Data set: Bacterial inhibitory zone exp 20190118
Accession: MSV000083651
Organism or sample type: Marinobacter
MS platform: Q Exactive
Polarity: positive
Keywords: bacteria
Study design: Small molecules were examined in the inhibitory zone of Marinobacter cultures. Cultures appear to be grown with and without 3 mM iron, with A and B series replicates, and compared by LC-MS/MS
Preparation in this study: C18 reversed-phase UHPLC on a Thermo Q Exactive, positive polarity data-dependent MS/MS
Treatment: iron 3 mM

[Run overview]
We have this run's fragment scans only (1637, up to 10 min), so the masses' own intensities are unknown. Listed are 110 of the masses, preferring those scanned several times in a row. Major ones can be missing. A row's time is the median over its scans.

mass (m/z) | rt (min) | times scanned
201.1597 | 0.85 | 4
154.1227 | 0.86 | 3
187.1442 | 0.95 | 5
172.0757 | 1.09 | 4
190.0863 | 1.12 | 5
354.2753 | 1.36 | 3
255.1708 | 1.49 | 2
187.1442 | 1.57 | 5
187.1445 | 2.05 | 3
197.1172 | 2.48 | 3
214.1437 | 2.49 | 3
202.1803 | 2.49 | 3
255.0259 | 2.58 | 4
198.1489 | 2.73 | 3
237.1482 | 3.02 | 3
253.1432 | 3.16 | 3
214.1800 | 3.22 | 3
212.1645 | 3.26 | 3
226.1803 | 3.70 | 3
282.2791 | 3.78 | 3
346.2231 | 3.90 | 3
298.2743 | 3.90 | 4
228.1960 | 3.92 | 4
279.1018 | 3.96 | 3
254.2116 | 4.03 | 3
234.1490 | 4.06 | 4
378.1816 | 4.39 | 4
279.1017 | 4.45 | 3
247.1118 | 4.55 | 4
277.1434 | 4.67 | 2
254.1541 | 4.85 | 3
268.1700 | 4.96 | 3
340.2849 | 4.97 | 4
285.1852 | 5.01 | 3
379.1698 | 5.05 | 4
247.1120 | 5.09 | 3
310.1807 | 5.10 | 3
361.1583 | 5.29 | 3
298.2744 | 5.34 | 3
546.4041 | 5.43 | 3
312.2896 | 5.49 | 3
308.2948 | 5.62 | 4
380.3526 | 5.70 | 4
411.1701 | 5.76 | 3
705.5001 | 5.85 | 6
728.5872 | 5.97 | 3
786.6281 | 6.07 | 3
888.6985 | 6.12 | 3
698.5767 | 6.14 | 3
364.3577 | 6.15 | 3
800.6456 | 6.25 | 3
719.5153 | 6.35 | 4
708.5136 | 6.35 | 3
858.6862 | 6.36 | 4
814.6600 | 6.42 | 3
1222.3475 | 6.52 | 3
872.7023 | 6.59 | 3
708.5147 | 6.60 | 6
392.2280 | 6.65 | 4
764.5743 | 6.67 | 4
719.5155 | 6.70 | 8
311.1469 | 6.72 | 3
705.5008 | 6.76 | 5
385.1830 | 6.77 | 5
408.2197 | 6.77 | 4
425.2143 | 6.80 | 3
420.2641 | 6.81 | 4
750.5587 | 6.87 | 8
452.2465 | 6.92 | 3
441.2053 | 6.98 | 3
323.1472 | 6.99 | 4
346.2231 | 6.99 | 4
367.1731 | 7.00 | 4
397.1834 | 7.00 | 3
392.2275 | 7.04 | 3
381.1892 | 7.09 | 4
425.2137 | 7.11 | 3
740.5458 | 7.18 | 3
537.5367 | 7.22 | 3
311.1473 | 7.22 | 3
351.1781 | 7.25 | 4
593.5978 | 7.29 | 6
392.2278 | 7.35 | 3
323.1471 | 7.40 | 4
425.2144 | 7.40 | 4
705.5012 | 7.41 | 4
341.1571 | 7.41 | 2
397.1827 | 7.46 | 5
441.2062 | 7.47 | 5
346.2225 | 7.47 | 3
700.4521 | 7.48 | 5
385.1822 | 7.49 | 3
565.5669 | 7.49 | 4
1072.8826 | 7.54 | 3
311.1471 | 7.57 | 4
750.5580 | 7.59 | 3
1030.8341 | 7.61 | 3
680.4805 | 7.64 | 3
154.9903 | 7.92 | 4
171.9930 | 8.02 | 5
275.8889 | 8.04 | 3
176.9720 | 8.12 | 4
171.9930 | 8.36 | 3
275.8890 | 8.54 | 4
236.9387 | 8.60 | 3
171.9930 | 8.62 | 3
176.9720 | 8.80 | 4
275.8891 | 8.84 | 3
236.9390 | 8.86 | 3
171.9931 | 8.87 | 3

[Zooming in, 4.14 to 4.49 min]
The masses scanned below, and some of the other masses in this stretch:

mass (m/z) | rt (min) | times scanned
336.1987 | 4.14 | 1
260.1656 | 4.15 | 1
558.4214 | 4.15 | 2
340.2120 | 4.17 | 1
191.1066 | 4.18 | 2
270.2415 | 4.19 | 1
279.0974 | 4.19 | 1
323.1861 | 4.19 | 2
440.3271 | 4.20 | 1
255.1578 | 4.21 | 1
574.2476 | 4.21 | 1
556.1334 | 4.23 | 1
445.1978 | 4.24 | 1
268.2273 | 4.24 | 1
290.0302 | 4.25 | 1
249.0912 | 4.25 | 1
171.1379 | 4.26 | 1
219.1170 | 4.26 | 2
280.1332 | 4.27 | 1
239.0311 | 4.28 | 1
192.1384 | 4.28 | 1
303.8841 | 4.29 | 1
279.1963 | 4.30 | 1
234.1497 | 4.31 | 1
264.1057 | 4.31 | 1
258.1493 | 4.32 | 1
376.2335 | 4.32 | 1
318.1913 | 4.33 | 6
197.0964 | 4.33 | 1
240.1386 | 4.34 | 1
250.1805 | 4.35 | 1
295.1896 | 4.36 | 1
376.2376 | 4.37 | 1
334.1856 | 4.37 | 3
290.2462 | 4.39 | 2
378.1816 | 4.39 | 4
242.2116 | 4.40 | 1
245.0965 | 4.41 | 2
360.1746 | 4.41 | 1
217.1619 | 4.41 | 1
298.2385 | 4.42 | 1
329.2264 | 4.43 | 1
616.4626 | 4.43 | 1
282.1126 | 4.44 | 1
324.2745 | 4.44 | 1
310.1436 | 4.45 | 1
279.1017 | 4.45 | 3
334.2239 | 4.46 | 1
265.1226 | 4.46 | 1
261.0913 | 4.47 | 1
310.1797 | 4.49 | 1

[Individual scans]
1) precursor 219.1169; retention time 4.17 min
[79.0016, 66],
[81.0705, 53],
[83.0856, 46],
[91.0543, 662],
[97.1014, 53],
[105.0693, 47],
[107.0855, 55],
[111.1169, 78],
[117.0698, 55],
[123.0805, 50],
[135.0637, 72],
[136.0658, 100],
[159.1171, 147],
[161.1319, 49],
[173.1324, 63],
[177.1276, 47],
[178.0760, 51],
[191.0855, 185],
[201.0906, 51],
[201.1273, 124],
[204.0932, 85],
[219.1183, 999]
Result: Tentative composition C17H15+. This spectrum alone may not be enough to confirm it.

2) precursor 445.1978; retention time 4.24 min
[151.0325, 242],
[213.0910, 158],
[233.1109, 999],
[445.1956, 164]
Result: Not annotated.

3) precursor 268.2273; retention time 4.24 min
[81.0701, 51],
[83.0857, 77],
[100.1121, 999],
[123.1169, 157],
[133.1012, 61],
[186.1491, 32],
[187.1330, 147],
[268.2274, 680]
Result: Ion formula C16H30NO2+; adduct and structure open.

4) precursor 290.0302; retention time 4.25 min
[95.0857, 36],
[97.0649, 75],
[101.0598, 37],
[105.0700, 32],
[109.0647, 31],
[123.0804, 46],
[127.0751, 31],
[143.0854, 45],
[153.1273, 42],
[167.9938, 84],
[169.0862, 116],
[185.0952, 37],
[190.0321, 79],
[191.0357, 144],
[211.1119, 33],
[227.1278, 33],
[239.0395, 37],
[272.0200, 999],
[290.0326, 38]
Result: Likely formula C14H11NO2S2 ([M+H]+, ion C14H12NO2S2+). Class: Benzothiazoles.

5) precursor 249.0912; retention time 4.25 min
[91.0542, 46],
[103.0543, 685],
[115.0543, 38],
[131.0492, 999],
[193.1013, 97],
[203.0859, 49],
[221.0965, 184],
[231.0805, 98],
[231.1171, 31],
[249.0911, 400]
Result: Ion formula C17H13O2+; adduct and structure open.

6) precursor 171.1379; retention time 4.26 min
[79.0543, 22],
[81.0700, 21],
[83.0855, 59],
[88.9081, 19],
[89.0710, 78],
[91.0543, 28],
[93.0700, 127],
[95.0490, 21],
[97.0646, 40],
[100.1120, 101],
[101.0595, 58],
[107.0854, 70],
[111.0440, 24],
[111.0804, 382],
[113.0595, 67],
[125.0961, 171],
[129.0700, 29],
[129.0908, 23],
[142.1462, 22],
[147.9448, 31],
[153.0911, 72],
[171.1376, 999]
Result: Likely formula C10H18O2 ([M+H]+, ion C10H19O2+).

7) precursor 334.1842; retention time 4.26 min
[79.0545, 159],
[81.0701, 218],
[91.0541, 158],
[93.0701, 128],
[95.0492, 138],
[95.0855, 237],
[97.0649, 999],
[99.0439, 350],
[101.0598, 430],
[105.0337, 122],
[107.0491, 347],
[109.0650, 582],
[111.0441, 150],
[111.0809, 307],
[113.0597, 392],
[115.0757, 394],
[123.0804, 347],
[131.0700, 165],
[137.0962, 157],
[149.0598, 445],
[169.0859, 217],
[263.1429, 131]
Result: Likely formula C15H24O7 ([M+NH4]+, ion C15H28NO7+).

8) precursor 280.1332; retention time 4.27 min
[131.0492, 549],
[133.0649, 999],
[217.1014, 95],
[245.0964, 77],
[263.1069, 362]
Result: Tentative composition C18H18NO2+.

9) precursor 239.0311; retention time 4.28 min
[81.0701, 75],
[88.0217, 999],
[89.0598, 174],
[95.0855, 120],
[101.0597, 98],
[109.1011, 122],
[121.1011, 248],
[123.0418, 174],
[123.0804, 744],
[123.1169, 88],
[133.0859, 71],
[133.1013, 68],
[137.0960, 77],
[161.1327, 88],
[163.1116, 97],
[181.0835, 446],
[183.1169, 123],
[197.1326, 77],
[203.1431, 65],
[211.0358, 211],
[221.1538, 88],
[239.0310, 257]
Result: Mass differences fit CO to 211.0358. Fragments with one fitting formula: 89.0598 C4H9O2+, 81.0701 C6H9+.

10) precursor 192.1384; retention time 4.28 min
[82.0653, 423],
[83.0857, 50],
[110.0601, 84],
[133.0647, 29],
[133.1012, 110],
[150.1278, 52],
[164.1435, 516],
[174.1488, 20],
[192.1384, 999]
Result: Likely formula C12H17NO ([M+H]+, ion C12H18NO+).
Candidates for C12H17NO [M+H]+, with the chance of each:
- 5-cyclohexyl-1-methylpyrrole-2-carbaldehyde, Cn1c(C=O)ccc1C1CCCCC1: 0.45
- 5-cyclohexyl-1-methylpyrrole-3-carbaldehyde, Cn1cc(C=O)cc1C1CCCCC1: 0.11
- something else: 0.44

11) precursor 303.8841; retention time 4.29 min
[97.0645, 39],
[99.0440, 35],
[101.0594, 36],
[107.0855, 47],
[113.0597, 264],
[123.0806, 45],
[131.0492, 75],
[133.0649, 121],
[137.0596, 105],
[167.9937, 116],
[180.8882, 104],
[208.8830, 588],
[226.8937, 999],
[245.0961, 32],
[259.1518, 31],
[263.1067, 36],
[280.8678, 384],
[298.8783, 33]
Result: Reads as inorganic or metal-containing ion.

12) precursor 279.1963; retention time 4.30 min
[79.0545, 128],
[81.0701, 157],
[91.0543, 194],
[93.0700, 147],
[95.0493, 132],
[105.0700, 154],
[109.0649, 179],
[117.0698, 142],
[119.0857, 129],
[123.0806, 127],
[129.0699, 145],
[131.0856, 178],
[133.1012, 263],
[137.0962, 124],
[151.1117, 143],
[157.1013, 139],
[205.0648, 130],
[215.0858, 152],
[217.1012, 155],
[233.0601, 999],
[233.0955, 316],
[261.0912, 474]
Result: Ion formula C17H27O3+; adduct and structure open.

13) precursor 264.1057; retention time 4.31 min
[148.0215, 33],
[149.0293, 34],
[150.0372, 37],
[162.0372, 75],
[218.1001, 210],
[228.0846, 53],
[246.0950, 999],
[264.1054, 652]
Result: Likely formula C14H17NO2S ([M+H]+, ion C14H18NO2S+). Class: Benzothiazoles.
Candidates for C14H17NO2S [M+H]+, with the chance of each:
- 7-(1,3-benzothiazol-2-yl)heptanoic acid, O=C(O)CCCCCCc1nc2ccccc2s1 (in silico): 0.22
- something else: 0.78

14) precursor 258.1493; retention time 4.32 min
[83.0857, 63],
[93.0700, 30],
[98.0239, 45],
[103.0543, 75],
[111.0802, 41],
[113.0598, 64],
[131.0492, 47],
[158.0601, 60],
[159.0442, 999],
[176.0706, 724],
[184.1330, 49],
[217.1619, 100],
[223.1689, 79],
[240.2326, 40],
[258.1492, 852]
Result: Likely formula C16H19NO2 ([M+H]+, ion C16H20NO2+).

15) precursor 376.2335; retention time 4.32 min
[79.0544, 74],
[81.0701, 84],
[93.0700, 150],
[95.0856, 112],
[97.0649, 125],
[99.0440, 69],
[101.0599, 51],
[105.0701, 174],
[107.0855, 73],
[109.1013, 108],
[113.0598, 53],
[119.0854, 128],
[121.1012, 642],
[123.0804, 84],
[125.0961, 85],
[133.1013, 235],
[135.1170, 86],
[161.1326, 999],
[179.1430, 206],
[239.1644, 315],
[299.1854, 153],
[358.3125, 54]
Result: Likely formula C18H30O7 ([M+NH4]+, ion C18H34NO7+).

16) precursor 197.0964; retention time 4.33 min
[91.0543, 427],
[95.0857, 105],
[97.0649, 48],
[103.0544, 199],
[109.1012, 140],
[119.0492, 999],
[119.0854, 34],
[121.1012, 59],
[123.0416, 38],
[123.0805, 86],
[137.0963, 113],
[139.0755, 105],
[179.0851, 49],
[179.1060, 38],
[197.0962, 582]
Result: Ion formula C14H13O+; adduct and structure open.

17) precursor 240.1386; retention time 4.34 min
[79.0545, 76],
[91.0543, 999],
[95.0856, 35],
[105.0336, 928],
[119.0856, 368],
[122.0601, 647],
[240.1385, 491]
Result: [M+H]+ of C16H17NO, probably N-[(2R)-1-phenylpropan-2-yl]benzamide, CC(Cc1ccccc1)NC(=O)c1ccccc1. Class: Benzene and substituted derivatives.
Candidates for C16H17NO [M+H]+, with the chance of each:
- N-[(2R)-1-phenylpropan-2-yl]benzamide, CC(Cc1ccccc1)NC(=O)c1ccccc1: 0.70
- something else: 0.30

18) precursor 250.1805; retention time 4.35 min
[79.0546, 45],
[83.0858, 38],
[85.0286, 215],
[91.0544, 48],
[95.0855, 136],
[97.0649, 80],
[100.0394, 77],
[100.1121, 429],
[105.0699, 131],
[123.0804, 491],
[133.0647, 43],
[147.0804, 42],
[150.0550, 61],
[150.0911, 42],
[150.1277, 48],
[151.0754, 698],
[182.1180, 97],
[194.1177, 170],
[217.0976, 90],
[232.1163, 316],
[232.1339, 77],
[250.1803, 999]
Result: Tentative composition C15H24NO2+.

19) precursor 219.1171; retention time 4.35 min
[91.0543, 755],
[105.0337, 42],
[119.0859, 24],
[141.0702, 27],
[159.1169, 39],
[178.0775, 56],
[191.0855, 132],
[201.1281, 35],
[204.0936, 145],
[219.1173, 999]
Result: Tentative composition C17H15+.

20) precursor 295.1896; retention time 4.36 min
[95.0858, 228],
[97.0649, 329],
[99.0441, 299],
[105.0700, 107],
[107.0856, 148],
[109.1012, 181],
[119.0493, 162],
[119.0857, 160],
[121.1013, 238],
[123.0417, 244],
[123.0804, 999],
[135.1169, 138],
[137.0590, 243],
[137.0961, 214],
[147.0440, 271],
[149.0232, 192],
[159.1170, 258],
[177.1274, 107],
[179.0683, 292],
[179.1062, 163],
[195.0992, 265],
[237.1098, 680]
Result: Tentative composition C17H27O4+. This ion alone may not settle the call.

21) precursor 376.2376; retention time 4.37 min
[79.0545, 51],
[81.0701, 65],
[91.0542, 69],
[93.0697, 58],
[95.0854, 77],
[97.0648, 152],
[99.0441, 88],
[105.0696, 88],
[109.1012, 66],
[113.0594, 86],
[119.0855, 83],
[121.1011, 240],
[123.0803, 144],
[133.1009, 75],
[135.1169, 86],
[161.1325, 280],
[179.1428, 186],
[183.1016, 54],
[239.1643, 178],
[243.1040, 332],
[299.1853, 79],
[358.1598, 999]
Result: Fragments with one fitting formula: 161.1325 C12H17+, 135.1169 C10H15+, 121.1011 C9H13+, 119.0855 C9H11+, 105.0696 C8H9+.

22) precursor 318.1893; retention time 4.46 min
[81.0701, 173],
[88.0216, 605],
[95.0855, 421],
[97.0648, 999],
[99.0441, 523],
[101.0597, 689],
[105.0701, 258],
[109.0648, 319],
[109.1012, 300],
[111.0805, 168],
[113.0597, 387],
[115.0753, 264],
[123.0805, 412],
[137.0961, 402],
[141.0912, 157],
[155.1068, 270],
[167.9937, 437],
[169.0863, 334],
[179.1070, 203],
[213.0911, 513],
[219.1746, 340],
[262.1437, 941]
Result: Likely formula C15H24O6 ([M+NH4]+, ion C15H28NO6+).

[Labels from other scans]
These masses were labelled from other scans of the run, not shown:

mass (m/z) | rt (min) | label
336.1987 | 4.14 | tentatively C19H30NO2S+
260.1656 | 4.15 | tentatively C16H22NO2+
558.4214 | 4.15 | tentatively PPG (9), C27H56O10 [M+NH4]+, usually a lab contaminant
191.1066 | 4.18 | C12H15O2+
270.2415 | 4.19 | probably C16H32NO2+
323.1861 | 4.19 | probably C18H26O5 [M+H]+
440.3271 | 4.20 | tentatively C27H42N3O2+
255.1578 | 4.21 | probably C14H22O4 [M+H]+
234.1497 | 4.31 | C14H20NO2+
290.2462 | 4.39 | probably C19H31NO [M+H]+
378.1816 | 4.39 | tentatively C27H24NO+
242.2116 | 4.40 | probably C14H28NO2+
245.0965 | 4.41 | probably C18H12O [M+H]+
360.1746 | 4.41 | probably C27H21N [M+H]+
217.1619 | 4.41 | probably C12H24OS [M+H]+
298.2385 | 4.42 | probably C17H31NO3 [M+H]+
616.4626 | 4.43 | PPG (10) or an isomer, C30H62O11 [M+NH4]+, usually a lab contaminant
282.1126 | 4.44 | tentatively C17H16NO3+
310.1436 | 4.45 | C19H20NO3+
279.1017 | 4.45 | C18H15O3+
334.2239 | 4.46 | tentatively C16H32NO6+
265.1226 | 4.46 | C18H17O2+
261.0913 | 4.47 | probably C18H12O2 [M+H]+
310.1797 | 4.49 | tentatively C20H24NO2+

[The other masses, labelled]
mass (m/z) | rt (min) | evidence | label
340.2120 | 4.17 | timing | probably [M+NH4]+ of the molecule that gives 323.1861 (C18H26O5)
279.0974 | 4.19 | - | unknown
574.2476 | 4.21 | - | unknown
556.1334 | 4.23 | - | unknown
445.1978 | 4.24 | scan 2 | unknown
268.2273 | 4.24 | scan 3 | C16H30NO2+
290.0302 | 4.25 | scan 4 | probably C14H11NO2S2 [M+H]+
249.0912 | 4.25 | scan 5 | C17H13O2+
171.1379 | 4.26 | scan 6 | probably C10H18O2 [M+H]+
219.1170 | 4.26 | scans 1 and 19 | tentatively C17H15+
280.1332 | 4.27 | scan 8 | tentatively C18H18NO2+
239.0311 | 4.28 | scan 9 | unknown
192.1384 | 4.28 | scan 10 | probably C12H17NO [M+H]+
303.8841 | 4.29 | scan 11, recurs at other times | probably an inorganic or metal-containing ion (perhaps background, or a peak's tail)
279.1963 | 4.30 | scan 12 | C17H27O3+
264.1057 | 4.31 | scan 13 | probably C14H17NO2S [M+H]+
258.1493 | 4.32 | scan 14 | probably C16H19NO2 [M+H]+
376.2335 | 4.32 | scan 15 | probably C18H30O7 [M+NH4]+
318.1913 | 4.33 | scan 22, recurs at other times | probably C15H24O6 [M+NH4]+ (perhaps background, or a peak's tail)
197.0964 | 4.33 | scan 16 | C14H13O+
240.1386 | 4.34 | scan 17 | likely N-[(2R)-1-phenylpropan-2-yl]benzamide, C16H17NO [M+H]+
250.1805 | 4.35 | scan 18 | tentatively C15H24NO2+
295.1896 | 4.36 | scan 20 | tentatively C17H27O4+
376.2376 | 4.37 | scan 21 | unknown
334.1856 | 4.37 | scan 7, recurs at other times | probably C15H24O7 [M+NH4]+ (perhaps background, or a peak's tail)
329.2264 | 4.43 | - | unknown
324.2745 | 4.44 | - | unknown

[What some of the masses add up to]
- At 4.19 min, 2 masses probably come from one molecule, C18H26O5: 323.1861 [M+H]+ and 340.2120 [M+NH4]+.